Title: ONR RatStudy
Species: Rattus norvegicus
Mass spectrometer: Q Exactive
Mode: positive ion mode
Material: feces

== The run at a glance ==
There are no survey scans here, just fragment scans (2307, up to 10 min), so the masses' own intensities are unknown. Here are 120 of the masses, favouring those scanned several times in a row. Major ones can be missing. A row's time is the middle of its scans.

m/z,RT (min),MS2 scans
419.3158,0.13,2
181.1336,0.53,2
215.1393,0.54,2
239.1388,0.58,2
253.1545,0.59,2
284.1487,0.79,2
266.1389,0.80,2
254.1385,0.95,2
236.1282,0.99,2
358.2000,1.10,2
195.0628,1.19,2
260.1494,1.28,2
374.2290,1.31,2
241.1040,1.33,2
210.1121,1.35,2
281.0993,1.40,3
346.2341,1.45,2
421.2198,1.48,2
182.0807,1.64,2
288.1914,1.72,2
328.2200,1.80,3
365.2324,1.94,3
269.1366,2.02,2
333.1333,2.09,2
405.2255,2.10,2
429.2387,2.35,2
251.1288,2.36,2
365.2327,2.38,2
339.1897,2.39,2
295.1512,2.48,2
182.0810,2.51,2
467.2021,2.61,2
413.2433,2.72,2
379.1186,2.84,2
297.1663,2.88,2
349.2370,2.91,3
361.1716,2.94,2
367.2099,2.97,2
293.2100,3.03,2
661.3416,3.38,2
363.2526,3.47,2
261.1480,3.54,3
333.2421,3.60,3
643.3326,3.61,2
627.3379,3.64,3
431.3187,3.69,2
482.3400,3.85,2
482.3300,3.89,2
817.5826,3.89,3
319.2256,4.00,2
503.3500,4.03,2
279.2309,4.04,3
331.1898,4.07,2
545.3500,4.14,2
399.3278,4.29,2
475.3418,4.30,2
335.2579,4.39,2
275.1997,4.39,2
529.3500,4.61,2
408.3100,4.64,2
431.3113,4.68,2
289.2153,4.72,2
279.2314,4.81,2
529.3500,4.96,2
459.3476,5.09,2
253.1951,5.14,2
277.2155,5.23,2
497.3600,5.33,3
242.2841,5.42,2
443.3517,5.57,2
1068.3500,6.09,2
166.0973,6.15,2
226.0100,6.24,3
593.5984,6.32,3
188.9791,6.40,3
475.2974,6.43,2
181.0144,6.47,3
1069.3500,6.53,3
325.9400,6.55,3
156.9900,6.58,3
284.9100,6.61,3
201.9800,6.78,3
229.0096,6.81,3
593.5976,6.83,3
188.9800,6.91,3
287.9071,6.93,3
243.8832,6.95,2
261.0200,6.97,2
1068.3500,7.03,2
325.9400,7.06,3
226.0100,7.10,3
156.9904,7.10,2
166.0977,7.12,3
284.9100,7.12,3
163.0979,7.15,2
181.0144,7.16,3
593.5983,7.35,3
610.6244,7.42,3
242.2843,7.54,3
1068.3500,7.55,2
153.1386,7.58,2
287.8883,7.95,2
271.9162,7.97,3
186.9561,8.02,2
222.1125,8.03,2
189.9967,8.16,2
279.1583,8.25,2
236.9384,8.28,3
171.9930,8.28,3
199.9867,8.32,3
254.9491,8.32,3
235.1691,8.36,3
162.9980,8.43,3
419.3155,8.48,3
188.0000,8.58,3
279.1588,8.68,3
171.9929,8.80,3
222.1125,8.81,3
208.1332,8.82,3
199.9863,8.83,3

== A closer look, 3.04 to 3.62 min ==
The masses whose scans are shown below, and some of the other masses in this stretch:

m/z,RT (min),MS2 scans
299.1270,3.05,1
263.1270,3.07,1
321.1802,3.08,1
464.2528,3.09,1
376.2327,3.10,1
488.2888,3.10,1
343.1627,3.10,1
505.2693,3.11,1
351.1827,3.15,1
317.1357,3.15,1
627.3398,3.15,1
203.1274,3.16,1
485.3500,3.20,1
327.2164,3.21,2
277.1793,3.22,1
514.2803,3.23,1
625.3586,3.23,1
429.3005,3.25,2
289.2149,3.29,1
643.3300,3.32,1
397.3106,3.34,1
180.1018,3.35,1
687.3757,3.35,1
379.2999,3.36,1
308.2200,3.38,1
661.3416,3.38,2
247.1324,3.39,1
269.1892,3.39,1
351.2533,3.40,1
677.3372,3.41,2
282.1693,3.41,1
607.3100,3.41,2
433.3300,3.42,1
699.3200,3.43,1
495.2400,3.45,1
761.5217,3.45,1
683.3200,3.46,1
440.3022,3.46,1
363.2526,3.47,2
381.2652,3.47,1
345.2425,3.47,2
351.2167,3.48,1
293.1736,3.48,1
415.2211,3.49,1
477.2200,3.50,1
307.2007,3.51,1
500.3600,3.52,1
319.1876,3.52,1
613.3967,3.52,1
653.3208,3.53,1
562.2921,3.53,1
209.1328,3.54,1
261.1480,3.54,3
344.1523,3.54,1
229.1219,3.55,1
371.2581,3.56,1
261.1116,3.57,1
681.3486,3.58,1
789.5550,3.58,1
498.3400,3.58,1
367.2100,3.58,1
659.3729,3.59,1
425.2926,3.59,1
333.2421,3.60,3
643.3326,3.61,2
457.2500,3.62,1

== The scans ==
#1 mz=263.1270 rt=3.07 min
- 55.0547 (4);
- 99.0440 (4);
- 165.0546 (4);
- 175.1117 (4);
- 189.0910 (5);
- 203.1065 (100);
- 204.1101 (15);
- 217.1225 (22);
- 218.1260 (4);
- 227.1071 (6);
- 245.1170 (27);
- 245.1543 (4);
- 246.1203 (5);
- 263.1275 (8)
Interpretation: Composition C15H19O4+; not identified further. Estimated probability 1.00.
Peak assignments: m/z 175.1117 C12H15O+ loss of C3H4O3; m/z 189.0910 C12H13O2+ loss of C3H6O2; m/z 203.1065 C13H15O2+ loss of C2H4O2; m/z 217.1225 C14H17O2+ loss of CH2O2; m/z 227.1071 C15H15O2+ loss of 2 H2O; m/z 245.1170 C15H17O3+ loss of H2O; m/z 263.1275 precursor

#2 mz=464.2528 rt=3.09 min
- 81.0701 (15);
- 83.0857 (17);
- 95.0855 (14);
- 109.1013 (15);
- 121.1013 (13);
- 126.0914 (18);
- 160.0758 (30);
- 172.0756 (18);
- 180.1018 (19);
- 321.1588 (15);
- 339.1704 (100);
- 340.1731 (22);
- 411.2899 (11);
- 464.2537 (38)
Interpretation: Low-mass fragments fit 109.1013 C8H13+, 95.0855 C7H11+, 83.0857 C6H11+, 81.0701 C6H9+. No formula scored well. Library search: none.

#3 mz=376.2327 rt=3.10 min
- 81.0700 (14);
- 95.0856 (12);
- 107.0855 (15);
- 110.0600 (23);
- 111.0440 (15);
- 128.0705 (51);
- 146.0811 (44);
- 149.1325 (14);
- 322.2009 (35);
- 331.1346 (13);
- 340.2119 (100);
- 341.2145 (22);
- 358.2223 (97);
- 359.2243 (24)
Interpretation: Likely formula C18H33NO7 ([M+H]+, ion C18H34NO7+). Estimated probability 0.95.
Peak assignments: m/z 81.0700 C6H9+; m/z 95.0856 C7H11+; m/z 107.0855 C8H11+; m/z 110.0600 C6H8NO+; m/z 111.0440 C6H7O2+; m/z 128.0705 C6H10NO2+; m/z 146.0811 C6H12NO3+; m/z 149.1325 C11H17+; m/z 322.2009 C18H28NO4+ loss of 3 H2O; m/z 340.2119 C18H30NO5+ loss of 2 H2O; m/z 358.2223 C18H32NO6+ loss of H2O

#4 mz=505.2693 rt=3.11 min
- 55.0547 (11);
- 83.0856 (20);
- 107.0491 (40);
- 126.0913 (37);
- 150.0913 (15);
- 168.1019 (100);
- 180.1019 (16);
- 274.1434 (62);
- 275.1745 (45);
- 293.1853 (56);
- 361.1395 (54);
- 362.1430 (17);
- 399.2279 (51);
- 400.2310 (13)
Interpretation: Likely formula C30H36N2O5 ([M+H]+, ion C30H37N2O5+). Estimated probability 0.74.
Peak assignments: m/z 55.0547 C4H7+; m/z 83.0856 C6H11+; m/z 107.0491 C7H7O+; m/z 126.0913 C7H12NO+; m/z 150.0913 C9H12NO+; m/z 168.1019 C9H14NO2+; m/z 180.1019 C10H14NO2+; m/z 274.1434 C16H20NO3+; m/z 275.1745 C16H23N2O2+; m/z 293.1853 C16H25N2O3+; m/z 399.2279 C23H31N2O4+ loss of C7H6O

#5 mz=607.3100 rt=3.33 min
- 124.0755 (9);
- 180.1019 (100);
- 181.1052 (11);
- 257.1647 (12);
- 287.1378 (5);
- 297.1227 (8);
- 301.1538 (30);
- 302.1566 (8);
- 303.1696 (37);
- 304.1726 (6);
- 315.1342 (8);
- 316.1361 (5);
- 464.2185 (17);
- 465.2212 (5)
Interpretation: Likely formula C33H42N4O7 ([M+H]+, ion C33H43N4O7+). Estimated probability 0.90.
Peak assignments: m/z 124.0755 C7H10NO+; m/z 180.1019 C10H14NO2+; m/z 257.1647 C16H21N2O+; m/z 287.1378 C16H19N2O3+; m/z 297.1227 C17H17N2O3+; m/z 301.1538 C17H21N2O3+; m/z 303.1696 C17H23N2O3+; m/z 315.1342 C17H19N2O4+

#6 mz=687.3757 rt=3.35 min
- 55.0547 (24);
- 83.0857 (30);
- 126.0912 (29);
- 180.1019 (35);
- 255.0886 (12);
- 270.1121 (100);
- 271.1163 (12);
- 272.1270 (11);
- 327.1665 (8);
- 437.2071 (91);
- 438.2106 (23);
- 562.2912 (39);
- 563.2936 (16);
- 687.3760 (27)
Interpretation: Low-mass fragments fit 83.0857 C6H11+, 55.0547 C4H7+. No formula scored well. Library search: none.

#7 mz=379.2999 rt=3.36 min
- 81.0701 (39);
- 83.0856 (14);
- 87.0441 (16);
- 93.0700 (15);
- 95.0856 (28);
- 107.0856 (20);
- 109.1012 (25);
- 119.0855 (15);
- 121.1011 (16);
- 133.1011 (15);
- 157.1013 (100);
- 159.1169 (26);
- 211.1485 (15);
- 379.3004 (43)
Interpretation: Composition C27H39O+; not identified further. Estimated probability 0.99. Likely class: Steroids and steroid derivatives.
Peak assignments: m/z 81.0701 C6H9+; m/z 83.0856 C6H11+; m/z 93.0700 C7H9+; m/z 95.0856 C7H11+; m/z 107.0856 C8H11+; m/z 109.1012 C8H13+; m/z 119.0855 C9H11+; m/z 133.1011 C10H13+; m/z 157.1013 C12H13+; m/z 159.1169 C12H15+; m/z 211.1485 C16H19+ loss of C11H20O; m/z 379.3004 precursor

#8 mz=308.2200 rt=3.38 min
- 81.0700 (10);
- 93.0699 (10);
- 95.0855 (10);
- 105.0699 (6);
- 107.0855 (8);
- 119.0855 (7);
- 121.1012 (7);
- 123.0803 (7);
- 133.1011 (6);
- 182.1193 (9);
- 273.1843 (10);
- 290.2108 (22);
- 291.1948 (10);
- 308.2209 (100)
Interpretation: Composition C18H30NO3+; not identified further. Estimated probability 0.99.
Peak assignments: m/z 81.0700 C6H9+; m/z 93.0699 C7H9+; m/z 95.0855 C7H11+; m/z 105.0699 C8H9+; m/z 107.0855 C8H11+; m/z 119.0855 C9H11+ loss of C9H19NO3; m/z 123.0803 C8H11O+ loss of C10H19NO2; m/z 133.1011 C10H13+ loss of C8H17NO3; m/z 273.1843 C18H25O2+ loss of H2O + NH3; m/z 290.2108 C18H28NO2+ loss of H2O; m/z 291.1948 C18H27O3+ loss of NH3; m/z 308.2209 precursor

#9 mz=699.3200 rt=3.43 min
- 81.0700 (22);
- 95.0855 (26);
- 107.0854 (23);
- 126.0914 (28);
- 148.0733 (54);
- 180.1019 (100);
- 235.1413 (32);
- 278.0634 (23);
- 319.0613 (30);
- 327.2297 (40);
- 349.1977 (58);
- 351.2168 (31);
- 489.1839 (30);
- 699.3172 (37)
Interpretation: Low-mass fragments fit 107.0854 C8H11+, 95.0855 C7H11+, 81.0700 C6H9+. Candidate ion formulas, none certain: C29H51N2O17+, score 0.11. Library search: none.

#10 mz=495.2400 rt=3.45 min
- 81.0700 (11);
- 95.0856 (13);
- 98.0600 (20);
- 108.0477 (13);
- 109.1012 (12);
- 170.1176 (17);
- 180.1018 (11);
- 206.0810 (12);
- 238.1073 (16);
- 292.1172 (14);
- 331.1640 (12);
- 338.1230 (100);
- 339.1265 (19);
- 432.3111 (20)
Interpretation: Low-mass fragments fit 109.1012 C8H13+, 95.0856 C7H11+, 81.0700 C6H9+. No formula scored well. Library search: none.

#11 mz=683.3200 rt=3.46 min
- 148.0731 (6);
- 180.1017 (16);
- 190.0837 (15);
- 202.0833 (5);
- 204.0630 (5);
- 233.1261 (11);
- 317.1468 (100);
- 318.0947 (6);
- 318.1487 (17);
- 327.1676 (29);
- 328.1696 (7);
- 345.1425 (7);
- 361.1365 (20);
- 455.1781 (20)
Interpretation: Tentative composition C33H48N4NaO10+. This ion alone may not settle the call. Estimated probability 0.58.
Peak assignments: m/z 148.0731 C7H11NNaO+; m/z 180.1017 C10H14NO2+

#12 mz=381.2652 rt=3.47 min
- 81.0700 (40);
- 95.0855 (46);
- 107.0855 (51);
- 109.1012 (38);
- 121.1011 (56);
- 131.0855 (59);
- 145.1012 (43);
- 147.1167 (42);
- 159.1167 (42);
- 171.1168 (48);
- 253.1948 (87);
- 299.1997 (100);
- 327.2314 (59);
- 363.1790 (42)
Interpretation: Likely formula C22H36O5 ([M+H]+, ion C22H37O5+). Estimated probability 0.83. Likely class: Steroids and steroid derivatives. A better scan would help confirm this.
Chance of each structure for C22H36O5 [M+H]+: Dinorhyocholic acid, CC(C(=O)O)C1CCC2C3C(O)C(O)C4CC(O)CCC4(C)C3CCC12C, p=0.23; Dinoravicholic acid, CC(C(=O)O)C1C(O)CC2C3C(O)CC4CC(O)CCC4(C)C3CCC21C, p=0.06; something else, p=0.71
Peak assignments: m/z 81.0700 C6H9+; m/z 95.0855 C7H11+; m/z 107.0855 C8H11+; m/z 109.1012 C8H13+; m/z 131.0855 C10H11+; m/z 145.1012 C11H13+; m/z 147.1167 C11H15+; m/z 159.1167 C12H15+; m/z 171.1168 C13H15+; m/z 253.1948 C19H25+; m/z 299.1997 C20H27O2+; m/z 327.2314 C22H31O2+ loss of 3 H2O

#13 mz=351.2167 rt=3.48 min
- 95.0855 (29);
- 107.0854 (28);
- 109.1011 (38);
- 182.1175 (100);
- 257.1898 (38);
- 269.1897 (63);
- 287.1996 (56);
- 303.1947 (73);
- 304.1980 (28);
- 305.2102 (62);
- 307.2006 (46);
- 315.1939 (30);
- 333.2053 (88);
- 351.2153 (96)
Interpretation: Likely formula C20H30O5 ([M+H]+, ion C20H31O5+). Estimated probability 0.88.
Peak assignments: m/z 95.0855 C7H11+; m/z 107.0854 C8H11+; m/z 109.1011 C8H13+; m/z 257.1898 C18H25O+ loss of C2H6O4; m/z 269.1897 C19H25O+; m/z 287.1996 C19H27O2+ loss of CH2O2 + H2O; m/z 303.1947 C19H27O3+ loss of CH4O2; m/z 305.2102 C19H29O3+ loss of CH2O2; m/z 315.1939 C20H27O3+ loss of 2 H2O; m/z 333.2053 C20H29O4+ loss of H2O; m/z 351.2153 precursor

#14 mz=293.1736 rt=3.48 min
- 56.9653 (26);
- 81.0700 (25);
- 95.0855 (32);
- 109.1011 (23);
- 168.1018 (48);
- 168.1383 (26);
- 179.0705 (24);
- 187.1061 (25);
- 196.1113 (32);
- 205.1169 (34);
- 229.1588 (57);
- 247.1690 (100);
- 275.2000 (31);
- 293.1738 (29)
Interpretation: Likely formula C17H24O4 ([M+H]+, ion C17H25O4+). Estimated probability 0.90.
Chance of each structure for C17H24O4 [M+H]+: Aquilarabietic acid K, CC1(C(=O)O)CCCC2(C)C3CCC(=O)CC3C(=O)CC12, p=0.18; CC1(C(=O)O)CCCC2(C)C1CCC1=CC(=O)CCC12O, p=0.06; CC1CC2OC(=O)C3(C)CCCC(C)(C23)C12CCC(=O)O2, p=0.05; something else, p=0.71
Peak assignments: m/z 81.0700 C6H9+; m/z 95.0855 C7H11+ loss of C10H14O4; m/z 109.1011 C8H13+ loss of C9H12O4; m/z 179.0705 C10H11O3+ loss of C7H14O; m/z 229.1588 C16H21O+ loss of CH2O2 + H2O; m/z 247.1690 C16H23O2+ loss of CH2O2; m/z 293.1738 precursor

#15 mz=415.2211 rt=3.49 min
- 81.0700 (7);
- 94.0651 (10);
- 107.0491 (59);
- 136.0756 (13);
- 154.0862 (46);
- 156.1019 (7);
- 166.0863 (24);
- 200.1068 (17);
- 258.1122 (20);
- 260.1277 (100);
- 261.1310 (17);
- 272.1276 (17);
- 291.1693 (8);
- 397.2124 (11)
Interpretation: Composition C23H31N2O5+; not identified further. Estimated probability 0.94.
Peak assignments: m/z 81.0700 C6H9+; m/z 94.0651 C6H8N+; m/z 107.0491 C7H7O+; m/z 136.0756 C8H10NO+; m/z 154.0862 C8H12NO2+; m/z 156.1019 C8H14NO2+; m/z 166.0863 C9H12NO2+; m/z 200.1068 C13H14NO+; m/z 258.1122 C15H16NO3+ loss of C8H15NO2; m/z 260.1277 C15H18NO3+ loss of C8H13NO2; m/z 272.1276 C16H18NO3+ loss of C7H13NO2; m/z 291.1693 C16H23N2O3+ loss of C7H8O2; m/z 397.2124 C23H29N2O4+ loss of H2O

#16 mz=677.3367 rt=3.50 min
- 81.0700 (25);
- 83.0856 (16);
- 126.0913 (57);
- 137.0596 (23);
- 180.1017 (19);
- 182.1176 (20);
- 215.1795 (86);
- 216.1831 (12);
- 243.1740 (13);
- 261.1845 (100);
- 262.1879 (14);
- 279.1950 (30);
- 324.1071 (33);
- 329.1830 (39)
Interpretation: Low-mass fragments fit 83.0856 C6H11+, 81.0700 C6H9+. No formula scored well. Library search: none.

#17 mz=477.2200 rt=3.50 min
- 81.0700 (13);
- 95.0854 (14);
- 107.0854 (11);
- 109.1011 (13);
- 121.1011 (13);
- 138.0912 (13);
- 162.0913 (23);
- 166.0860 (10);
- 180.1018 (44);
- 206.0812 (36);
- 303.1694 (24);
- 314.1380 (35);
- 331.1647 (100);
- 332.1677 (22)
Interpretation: Losses from the precursor: C6H10O4 to 331.1647. Low-mass fragments fit 109.1011 C8H13+, 107.0854 C8H11+, 95.0854 C7H11+, 81.0700 C6H9+. No formula scored well. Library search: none.

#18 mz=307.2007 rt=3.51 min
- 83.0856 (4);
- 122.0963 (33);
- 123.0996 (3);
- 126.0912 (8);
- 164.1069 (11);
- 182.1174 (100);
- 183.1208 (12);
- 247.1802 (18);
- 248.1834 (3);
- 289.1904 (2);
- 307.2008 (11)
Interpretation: Tentative composition C17H27N2O3+. Estimated probability 0.51.
Peak assignments: m/z 83.0856 C6H11+; m/z 122.0963 C8H12N+ loss of C9H15NO3; m/z 126.0912 C7H12NO+ loss of C10H15NO2; m/z 164.1069 C10H14NO+ loss of C7H13NO2; m/z 182.1174 C10H16NO2+ loss of C7H11NO; m/z 247.1802 C15H23N2O+ loss of C2H4O2; m/z 307.2008 precursor

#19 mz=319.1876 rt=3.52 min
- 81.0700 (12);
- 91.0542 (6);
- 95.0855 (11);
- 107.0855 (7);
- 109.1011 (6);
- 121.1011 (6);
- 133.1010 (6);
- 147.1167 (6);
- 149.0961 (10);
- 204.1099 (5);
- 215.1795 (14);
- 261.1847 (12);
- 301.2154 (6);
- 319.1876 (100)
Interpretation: Likely formula C17H28O4 ([M+Na]+, ion C17H28NaO4+). Estimated probability 0.72.
Peak assignments: m/z 81.0700 C6H9+; m/z 91.0542 C7H7+; m/z 95.0855 C7H11+; m/z 107.0855 C8H11+; m/z 109.1011 C8H13+; m/z 133.1010 C10H13+ loss of C7H15NaO4; m/z 147.1167 C11H15+ loss of C6H13NaO4; m/z 149.0961 C10H13O+ loss of C7H15NaO3; m/z 215.1795 C16H23+; m/z 261.1847 C17H25O2+; m/z 319.1876 precursor

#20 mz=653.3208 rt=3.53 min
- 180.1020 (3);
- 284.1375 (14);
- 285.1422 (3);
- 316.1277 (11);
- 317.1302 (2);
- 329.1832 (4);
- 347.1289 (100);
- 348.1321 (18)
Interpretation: Tentative composition C39H45N2O7+. Estimated probability 0.56.
Peak assignments: m/z 284.1375 C13H20N2O5+•; m/z 316.1277 C13H20N2O7+•; m/z 347.1289 C22H19O4+

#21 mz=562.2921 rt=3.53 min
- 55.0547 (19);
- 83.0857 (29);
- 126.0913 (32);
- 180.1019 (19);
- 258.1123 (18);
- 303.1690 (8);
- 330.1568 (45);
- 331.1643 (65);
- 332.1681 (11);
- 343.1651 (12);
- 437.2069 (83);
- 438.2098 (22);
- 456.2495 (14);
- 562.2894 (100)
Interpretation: Low-mass fragments fit 83.0857 C6H11+, 55.0547 C4H7+. Candidate ion formulas, none certain: C30H45NO7P+, score 0.37. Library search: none.

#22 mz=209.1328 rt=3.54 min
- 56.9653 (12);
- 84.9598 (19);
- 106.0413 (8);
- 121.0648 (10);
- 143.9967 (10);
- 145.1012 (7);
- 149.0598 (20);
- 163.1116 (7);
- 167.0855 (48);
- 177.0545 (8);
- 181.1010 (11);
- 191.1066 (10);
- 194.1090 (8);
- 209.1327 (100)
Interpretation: Reads as calcium adduct ion (CaC10H21N2+). Estimated probability 0.56.

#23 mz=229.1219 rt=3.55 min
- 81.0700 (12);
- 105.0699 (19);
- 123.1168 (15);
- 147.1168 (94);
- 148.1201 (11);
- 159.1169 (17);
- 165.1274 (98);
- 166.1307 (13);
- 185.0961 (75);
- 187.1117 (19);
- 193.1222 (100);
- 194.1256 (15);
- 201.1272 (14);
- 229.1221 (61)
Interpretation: Composition C15H17O2+; not identified further. Estimated probability 0.99.
Peak assignments: m/z 81.0700 C6H9+ loss of C9H8O2; m/z 105.0699 C8H9+ loss of C7H8O2; m/z 147.1168 C11H15+ loss of C4H2O2; m/z 159.1169 C12H15+ loss of C3H2O2; m/z 185.0961 C13H13O+ loss of C2H4O; m/z 187.1117 C13H15O+ loss of C2H2O; m/z 201.1272 C14H17O+ loss of CO; m/z 229.1221 precursor

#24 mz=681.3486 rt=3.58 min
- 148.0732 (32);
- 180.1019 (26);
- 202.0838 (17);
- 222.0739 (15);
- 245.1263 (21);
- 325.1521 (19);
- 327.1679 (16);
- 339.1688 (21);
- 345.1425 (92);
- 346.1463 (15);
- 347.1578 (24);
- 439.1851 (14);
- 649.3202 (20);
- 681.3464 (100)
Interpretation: Losses from the precursor: CH4O to 649.3202. No formula scored well. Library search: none.

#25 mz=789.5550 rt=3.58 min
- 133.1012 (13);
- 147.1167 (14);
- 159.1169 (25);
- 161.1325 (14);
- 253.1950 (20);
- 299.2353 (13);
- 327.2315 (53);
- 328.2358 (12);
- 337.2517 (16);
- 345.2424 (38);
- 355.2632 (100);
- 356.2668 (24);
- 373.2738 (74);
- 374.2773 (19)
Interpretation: Low-mass fragments fit 161.1325 C12H17+, 159.1169 C12H15+, 147.1167 C11H15+, 133.1012 C10H13+. No formula scored well. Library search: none.

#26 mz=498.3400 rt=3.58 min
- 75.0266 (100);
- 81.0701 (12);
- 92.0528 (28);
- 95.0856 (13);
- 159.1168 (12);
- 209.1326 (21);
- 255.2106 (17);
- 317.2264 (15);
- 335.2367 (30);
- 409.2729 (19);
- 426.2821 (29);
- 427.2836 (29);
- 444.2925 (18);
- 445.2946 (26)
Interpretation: Low-mass fragments fit 159.1168 C12H15+, 95.0856 C7H11+, 81.0701 C6H9+. No formula scored well. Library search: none.

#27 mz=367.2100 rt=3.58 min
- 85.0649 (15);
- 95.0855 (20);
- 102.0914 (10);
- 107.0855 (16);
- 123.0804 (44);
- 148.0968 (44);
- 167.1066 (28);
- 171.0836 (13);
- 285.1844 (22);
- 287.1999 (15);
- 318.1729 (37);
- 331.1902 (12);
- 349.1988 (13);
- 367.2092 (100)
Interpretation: Losses from the precursor: H2O to 349.1988, 2 H2O to 331.1902. Low-mass fragments fit 148.0968 C6H14NO3+, 107.0855 C8H11+, 95.0855 C7H11+. No formula scored well. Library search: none.

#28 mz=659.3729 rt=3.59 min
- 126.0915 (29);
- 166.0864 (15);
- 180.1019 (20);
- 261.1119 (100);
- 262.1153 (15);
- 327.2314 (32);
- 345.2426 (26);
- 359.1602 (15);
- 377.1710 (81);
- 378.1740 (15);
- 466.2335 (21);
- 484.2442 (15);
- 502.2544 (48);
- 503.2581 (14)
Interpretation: No formula scored well. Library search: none.

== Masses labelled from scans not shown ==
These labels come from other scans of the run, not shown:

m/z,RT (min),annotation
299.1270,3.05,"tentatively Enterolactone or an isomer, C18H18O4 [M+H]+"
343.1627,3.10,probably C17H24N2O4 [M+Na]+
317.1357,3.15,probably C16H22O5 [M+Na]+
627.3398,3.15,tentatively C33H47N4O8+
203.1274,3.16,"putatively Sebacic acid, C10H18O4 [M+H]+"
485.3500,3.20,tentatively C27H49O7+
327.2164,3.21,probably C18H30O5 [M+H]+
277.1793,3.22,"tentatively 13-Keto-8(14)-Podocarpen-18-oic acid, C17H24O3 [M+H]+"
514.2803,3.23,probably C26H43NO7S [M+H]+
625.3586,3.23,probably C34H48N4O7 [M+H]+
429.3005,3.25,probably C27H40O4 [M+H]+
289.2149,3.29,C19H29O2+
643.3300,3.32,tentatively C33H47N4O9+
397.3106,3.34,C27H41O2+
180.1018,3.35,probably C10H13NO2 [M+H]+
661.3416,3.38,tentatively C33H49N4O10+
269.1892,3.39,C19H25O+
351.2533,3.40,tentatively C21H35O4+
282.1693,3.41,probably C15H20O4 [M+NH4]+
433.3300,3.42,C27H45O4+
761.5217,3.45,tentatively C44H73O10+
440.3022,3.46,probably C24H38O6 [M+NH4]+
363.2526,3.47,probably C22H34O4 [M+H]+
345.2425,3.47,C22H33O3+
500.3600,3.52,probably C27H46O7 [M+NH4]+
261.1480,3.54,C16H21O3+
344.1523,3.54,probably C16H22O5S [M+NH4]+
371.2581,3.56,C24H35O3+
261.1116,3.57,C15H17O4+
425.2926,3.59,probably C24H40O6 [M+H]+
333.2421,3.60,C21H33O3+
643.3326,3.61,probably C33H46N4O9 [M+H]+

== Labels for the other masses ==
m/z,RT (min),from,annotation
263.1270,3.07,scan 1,C15H19O4+
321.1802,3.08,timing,probably [M+H]+ of the molecule that gives 343.1627 (C17H24N2O4)
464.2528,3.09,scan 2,unknown
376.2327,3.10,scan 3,probably C18H33NO7 [M+H]+
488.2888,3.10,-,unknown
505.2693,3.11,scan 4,probably C30H36N2O5 [M+H]+
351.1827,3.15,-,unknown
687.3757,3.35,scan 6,unknown
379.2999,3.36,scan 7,C27H39O+
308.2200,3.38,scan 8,C18H30NO3+
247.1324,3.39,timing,probably [M+H-H2O]+ of the molecule that gives 282.1693 (C15H20O4)
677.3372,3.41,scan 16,unknown
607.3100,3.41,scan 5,probably C33H42N4O7 [M+H]+
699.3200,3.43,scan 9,unknown
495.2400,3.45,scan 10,unknown
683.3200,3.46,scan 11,tentatively C33H48N4NaO10+
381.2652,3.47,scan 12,probably C22H36O5 [M+H]+
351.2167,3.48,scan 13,probably C20H30O5 [M+H]+
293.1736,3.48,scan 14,probably C17H24O4 [M+H]+
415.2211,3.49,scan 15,C23H31N2O5+
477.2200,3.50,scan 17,unknown
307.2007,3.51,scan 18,tentatively C17H27N2O3+
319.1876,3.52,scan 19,probably C17H28O4 [M+Na]+
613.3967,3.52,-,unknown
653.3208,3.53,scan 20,tentatively C39H45N2O7+
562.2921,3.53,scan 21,unknown
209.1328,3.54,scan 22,probably a calcium adduct ion
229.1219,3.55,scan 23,C15H17O2+
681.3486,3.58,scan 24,unknown
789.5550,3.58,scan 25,unknown
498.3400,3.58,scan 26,unknown
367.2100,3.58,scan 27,unknown
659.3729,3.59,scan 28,unknown
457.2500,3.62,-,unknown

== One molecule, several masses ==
- At 3.10 min, 2 masses probably come from one molecule, C17H24N2O4: 343.1627 [M+Na]+ and 321.1802 [M+H]+.
- At 3.41 min, 2 masses probably come from one molecule, C15H20O4: 282.1693 [M+NH4]+ and 247.1324 [M+H-H2O]+.